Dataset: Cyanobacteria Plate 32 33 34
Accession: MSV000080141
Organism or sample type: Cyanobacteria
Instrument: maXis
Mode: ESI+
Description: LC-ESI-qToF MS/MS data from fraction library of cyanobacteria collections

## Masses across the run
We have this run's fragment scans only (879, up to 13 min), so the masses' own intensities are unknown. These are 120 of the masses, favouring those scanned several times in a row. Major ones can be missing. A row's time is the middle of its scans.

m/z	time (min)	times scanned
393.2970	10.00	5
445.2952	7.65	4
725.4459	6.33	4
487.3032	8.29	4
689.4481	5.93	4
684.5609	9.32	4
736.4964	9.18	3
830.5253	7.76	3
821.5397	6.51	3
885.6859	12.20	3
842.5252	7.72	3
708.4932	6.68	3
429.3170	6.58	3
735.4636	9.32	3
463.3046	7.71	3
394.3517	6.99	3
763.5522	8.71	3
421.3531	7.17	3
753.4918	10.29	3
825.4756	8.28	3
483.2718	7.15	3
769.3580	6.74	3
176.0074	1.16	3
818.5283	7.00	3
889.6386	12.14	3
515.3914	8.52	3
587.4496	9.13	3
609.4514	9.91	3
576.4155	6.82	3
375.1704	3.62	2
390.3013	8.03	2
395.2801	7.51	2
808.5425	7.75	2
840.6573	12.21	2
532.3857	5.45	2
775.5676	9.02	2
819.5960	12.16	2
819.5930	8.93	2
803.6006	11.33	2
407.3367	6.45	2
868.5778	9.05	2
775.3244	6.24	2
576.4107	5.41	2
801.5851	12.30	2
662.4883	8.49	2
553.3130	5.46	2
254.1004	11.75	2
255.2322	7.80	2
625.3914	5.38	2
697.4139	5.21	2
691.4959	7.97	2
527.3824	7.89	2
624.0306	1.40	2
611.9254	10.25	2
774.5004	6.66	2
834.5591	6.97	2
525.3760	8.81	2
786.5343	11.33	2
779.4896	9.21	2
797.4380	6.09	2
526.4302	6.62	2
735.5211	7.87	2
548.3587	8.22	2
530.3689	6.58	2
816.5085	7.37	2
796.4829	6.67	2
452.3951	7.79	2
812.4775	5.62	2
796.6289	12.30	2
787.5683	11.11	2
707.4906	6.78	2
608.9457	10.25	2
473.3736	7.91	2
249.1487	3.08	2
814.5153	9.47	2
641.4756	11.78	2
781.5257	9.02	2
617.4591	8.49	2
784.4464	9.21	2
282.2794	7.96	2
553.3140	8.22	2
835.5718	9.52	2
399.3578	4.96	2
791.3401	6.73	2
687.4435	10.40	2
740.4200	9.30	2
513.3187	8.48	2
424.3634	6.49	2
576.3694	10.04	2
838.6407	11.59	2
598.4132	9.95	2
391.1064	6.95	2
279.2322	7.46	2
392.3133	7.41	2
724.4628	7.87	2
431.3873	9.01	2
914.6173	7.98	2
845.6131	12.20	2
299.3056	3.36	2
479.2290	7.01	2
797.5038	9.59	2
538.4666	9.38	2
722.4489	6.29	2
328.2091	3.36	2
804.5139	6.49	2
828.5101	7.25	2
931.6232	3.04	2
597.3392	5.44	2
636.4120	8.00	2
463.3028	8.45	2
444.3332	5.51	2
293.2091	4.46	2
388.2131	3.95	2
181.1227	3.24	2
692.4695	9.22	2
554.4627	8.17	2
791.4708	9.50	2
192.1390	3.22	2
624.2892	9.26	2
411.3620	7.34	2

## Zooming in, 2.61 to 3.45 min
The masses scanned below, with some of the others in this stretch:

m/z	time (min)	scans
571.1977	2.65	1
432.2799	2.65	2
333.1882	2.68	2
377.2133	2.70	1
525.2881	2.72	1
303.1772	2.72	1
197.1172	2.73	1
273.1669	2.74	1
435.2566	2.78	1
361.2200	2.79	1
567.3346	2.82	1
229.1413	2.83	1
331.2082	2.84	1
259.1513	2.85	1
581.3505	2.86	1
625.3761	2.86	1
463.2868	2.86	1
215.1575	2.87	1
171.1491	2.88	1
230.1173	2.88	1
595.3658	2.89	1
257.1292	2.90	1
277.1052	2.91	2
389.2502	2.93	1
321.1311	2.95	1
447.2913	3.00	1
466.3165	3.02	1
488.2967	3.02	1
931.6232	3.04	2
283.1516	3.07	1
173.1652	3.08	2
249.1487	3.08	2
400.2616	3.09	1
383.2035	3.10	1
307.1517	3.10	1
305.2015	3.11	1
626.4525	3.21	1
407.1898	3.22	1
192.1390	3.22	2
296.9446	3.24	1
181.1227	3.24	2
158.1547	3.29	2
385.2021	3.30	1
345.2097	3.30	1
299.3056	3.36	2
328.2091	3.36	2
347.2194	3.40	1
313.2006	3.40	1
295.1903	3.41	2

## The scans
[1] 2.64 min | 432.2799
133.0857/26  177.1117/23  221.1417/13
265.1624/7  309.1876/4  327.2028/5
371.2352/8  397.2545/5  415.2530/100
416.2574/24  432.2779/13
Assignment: Likely Nonaethylene glycol, OCCOCCOCCOCCOCCOCCOCCOCCOCCO (C18H38O10, [M+NH4]+). Class: Organooxygen compounds.
Ranked candidates for C18H38O10 [M+NH4]+: Nonaethylene glycol, OCCOCCOCCOCCOCCOCCOCCOCCOCCO (85%); something else (15%)

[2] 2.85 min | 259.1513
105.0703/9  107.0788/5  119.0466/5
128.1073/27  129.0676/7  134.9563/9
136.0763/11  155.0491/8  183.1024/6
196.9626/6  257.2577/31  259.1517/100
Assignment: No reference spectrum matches. No formula scored well. Fragments with one fitting formula: 128.1073 C7H14NO+, 105.0703 C8H9+.

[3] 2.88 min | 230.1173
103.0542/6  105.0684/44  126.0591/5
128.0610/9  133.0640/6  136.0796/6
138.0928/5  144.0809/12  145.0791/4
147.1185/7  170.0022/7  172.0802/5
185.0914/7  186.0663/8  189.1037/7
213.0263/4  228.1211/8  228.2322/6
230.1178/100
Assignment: C14H16NO2+; most likely C14H15NO2 as [M+H]+. No structure assigned.

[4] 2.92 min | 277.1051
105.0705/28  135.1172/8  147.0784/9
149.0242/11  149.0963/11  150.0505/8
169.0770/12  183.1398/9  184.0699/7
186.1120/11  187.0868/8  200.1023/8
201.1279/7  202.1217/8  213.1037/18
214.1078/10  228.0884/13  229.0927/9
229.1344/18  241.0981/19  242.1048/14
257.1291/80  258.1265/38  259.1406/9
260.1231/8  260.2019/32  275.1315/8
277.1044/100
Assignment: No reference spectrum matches. No formula scored well. Fragments with one fitting formula: 135.1172 C10H15+, 105.0705 C8H9+.

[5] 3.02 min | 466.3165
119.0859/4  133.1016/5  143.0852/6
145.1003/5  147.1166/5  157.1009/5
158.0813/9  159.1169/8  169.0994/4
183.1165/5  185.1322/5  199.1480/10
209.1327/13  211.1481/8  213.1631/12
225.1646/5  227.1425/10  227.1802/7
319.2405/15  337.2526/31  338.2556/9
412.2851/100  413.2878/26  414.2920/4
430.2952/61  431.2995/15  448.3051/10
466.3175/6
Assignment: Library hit: glycocholic acid; C26H43NO6; [M+H]+; C(CC(C)C1CCC2C3C(O)CC4CC(O)CCC4(C)C3CC(O)C12C)C(=O)NCC(=O)O. Class: Lipids and lipid-like molecules > Steroids and steroid derivatives.

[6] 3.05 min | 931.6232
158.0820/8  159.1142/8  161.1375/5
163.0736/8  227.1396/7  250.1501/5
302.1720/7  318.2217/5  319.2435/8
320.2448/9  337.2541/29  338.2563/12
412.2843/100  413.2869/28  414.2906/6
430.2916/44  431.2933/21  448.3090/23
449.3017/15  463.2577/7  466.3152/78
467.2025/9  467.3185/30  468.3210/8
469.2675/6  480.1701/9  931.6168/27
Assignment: Appears at about the same time as scan 5, and together they fit one molecule, C26H43NO6, as [M+H]+ there and [2M+H]+ here. That would make the ion C52H87N2O12+.

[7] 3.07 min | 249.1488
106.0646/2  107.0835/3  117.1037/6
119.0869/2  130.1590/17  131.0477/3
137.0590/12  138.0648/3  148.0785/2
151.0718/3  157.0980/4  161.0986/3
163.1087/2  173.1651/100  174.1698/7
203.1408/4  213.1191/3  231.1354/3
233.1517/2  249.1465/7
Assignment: Ion formula C15H21O3+; adduct and structure open. This scan alone may not settle the call. Much of the strong signal is not assigned to this ion.

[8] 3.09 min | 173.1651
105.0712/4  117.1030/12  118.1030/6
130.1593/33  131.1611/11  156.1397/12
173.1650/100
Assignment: C9H21N2O+; most likely C9H20N2O as [M+H]+. No structure assigned. This scan alone may not settle the call.
Ranked candidates for C9H20N2O [M+H]+: 1,1-dibutylurea, CCCCN(CCCC)C(N)=O (25%); 1,1-bis(2-methylpropyl)urea, CC(C)CN(CC(C)C)C(N)=O (3%); something else (72%)

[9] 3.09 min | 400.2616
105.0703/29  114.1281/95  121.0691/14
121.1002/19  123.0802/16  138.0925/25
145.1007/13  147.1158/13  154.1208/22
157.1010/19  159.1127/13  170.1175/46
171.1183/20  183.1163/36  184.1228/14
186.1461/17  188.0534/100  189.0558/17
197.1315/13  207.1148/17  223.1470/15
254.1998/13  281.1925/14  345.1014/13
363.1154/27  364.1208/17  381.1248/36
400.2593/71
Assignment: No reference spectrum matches. No formula scored well. Fragments with one fitting formula: 157.1010 C12H13+, 145.1007 C11H13+, 114.1281 C7H16N+, 105.0703 C8H9+.

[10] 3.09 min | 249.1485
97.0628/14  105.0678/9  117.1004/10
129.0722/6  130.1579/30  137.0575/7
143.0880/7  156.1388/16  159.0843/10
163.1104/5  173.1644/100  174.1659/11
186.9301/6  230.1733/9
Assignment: Ion formula C15H21O3+; adduct and structure open. This scan alone may not settle the call. Much of the strong signal is not assigned to this ion.

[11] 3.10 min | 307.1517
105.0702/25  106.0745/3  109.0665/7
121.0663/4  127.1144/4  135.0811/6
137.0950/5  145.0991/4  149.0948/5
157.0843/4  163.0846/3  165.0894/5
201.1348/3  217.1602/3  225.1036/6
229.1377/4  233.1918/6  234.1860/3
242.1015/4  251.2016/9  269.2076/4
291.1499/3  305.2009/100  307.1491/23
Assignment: Ion formula C15H24NaO5+; adduct and structure open. This scan alone may not settle the call. Much of the strong signal is not assigned to this ion.

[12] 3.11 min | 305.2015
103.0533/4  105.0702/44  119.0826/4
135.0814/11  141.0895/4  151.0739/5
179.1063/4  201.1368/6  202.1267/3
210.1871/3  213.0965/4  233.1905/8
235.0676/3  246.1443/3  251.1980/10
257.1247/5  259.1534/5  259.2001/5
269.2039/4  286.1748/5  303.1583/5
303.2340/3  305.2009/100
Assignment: Peaks explained: 105.0702 C8H9+, 103.0533 C8H7+. C21H25N2+; most likely C21H24N2 as [M+H]+. No structure assigned.

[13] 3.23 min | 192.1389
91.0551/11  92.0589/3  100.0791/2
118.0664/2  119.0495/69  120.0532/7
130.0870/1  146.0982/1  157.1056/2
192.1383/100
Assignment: Ion formula C12H18NO+; adduct and structure open. Class: Benzene and substituted derivatives.

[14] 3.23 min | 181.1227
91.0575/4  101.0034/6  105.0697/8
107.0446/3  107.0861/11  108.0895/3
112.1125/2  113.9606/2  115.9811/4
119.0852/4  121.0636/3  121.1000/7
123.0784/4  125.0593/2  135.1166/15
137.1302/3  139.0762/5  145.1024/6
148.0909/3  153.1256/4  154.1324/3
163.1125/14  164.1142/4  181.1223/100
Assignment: Likely Dihydroactinidiolide, CC1(C)CCCC2(C)OC(=O)C=C12 (C11H16O2, [M+H]+). Class: Benzofurans. This scan alone may not settle the call.
Ranked candidates for C11H16O2 [M+H]+: Dihydroactinidiolide, CC1(C)CCCC2(C)OC(=O)C=C12 (78%); something else (22%)

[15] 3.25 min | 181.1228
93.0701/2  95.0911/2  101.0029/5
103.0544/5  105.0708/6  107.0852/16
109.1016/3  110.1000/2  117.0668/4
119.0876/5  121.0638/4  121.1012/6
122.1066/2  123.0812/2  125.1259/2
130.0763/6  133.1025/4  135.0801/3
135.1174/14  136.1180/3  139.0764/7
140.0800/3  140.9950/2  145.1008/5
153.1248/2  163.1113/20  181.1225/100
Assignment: Assigned ions: 163.1113 C11H15O+, 135.1174 C10H15+, 107.0852 C8H11+. Likely Dihydroactinidiolide, CC1(C)CCCC2(C)OC(=O)C=C12 (C11H16O2, [M+H]+).
Ranked candidates for C11H16O2 [M+H]+: Dihydroactinidiolide, CC1(C)CCCC2(C)OC(=O)C=C12 (72%); 3,6,6-trimethyl-4,5,7,7a-tetrahydro-1-benzofuran-2-one, CC1=C2CCC(C)(C)CC2OC1=O (6%); 3,4-dimethyl-1-oxaspiro[4.5]dec-3-en-2-one, CC1=C(C)C2(CCCCC2)OC1=O (5%); something else (17%)

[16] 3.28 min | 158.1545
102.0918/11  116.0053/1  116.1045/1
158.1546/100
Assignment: C9H20NO+; most likely C9H19NO as [M+H]+. No structure assigned.
Ranked candidates for C9H19NO [M+H]+: N-(2-methylpropyl)pentanamide, CCCCC(=O)NCC(C)C (6%); N,N-dibutylformamide, CCCCN(C=O)CCCC (3%); 3-methyl-N-(2-methylpropyl)butanamide, CC(C)CNC(=O)CC(C)C (3%); something else (88%)

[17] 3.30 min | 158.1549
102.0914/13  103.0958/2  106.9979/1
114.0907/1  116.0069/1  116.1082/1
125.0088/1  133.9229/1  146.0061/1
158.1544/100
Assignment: C9H20NO+; most likely C9H19NO as [M+H]+. No structure assigned. This scan alone may not settle the call.

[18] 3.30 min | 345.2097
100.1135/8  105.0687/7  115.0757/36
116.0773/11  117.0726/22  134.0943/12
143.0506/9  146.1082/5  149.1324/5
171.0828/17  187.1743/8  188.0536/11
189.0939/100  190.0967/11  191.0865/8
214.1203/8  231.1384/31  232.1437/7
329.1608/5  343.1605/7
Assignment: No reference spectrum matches. Ranked ion formulas (unconfirmed): C18H33O4S+, score 0.19. Fragments with one fitting formula: 115.0757 C6H11O2+.

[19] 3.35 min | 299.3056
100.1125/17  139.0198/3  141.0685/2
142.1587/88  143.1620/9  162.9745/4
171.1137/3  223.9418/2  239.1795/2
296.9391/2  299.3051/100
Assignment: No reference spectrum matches. Ranked ion formulas (unconfirmed): C18H39N2O+, score 0.50. The first would be C18H38N2O as [M+H]+. Fragments with one fitting formula: 142.1587 C9H20N+, 100.1125 C6H14N+.

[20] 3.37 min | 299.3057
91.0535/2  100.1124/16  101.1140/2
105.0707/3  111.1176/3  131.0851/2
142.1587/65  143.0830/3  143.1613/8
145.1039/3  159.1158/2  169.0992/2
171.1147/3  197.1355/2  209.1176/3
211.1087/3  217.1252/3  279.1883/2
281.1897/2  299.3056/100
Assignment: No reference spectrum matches. Ranked ion formulas (unconfirmed): C18H39N2O+, score 0.50. Fragments with one fitting formula: 142.1587 C9H20N+, 100.1124 C6H14N+.

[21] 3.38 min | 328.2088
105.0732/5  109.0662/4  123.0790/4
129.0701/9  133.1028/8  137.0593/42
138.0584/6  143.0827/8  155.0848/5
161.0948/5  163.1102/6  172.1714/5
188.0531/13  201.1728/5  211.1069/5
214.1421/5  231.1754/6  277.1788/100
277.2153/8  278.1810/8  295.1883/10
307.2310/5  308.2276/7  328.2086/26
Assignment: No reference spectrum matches. No formula scored well. Fragments with one fitting formula: 155.0848 C12H11+, 129.0701 C10H9+.

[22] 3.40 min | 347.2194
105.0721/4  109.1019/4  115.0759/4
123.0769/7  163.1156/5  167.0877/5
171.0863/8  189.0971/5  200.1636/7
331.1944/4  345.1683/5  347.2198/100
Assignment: Best ion formula, uncertain: C21H31O4+. This scan alone may not settle the call.

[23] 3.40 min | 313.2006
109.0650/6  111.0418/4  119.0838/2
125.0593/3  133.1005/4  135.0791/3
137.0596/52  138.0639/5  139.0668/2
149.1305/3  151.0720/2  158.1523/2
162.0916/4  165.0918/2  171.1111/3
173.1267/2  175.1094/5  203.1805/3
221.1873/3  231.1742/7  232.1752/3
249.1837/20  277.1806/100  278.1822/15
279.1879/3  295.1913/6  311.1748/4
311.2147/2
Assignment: C17H29O5+; most likely C17H28O5 as [M+H]+. No structure assigned.
Ranked candidates for C17H28O5 [M+H]+: 11-(2-hydroxy-3,4-dimethyl-5-oxofuran-2-yl)undecanoic acid, CC1=C(C)C(O)(CCCCCCCCCCC(=O)O)OC1=O (45%); something else (55%)

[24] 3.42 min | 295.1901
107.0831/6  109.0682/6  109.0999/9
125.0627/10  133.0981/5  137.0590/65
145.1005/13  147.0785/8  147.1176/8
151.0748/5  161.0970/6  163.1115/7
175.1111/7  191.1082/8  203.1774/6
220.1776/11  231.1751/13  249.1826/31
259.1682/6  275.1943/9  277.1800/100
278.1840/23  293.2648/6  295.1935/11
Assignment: Elutes with scan 23, and together they fit one molecule, C17H28O5, as [M+H]+ there and [M+H-H2O]+ here. That would make the ion C17H27O4+.

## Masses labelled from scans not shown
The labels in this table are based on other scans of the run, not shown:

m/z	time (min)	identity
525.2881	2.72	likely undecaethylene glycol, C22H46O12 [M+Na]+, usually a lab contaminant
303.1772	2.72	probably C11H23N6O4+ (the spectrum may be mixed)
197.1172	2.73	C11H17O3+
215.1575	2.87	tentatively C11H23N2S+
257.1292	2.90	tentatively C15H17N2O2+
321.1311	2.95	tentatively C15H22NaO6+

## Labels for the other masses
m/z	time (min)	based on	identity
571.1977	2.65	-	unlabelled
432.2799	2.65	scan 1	likely Nonaethylene glycol, C18H38O10 [M+NH4]+, usually a lab contaminant
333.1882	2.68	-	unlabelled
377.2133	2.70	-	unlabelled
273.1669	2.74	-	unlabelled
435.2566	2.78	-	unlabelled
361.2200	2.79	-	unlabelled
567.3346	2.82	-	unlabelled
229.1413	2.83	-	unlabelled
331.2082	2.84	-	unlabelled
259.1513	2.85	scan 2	unlabelled
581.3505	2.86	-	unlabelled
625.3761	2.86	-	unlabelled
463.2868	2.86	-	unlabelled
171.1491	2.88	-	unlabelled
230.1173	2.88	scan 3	probably C14H15NO2 [M+H]+
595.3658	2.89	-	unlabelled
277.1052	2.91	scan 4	unlabelled
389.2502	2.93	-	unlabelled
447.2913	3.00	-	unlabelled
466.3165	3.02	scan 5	putatively glycocholic acid, C26H43NO6 [M+H]+
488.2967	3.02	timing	probably [M+Na]+ of the molecule that gives 466.3165 (putatively glycocholic acid)
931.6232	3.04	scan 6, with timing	probably [2M+H]+ of the molecule that gives 466.3165 (putatively glycocholic acid)
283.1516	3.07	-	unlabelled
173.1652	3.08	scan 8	probably C9H20N2O [M+H]+
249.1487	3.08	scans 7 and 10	probably C15H21O3+ (the spectrum may be mixed)
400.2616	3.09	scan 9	unlabelled
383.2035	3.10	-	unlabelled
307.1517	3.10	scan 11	probably C15H24NaO5+ (the spectrum may be mixed)
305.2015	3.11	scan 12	probably C21H24N2 [M+H]+
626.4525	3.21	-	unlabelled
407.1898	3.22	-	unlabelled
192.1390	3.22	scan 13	C12H18NO+
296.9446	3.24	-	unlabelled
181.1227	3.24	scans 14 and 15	likely Dihydroactinidiolide, C11H16O2 [M+H]+
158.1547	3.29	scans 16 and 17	probably C9H19NO [M+H]+
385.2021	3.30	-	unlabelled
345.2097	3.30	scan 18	unlabelled
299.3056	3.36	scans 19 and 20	unlabelled
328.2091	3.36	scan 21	unlabelled
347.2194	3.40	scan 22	tentatively C21H31O4+
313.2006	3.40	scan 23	probably C17H28O5 [M+H]+
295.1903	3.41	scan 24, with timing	probably [M+H-H2O]+ of the molecule that gives 313.2006 (C17H28O5)

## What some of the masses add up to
- At 3.02 min, 3 masses probably come from one molecule, putatively glycocholic acid (C26H43NO6): 466.3165 [M+H]+, 488.2967 [M+Na]+ and 931.6232 [2M+H]+.
- At 3.40 min, 2 masses probably come from one molecule, C17H28O5: 313.2006 [M+H]+ and 295.1903 [M+H-H2O]+.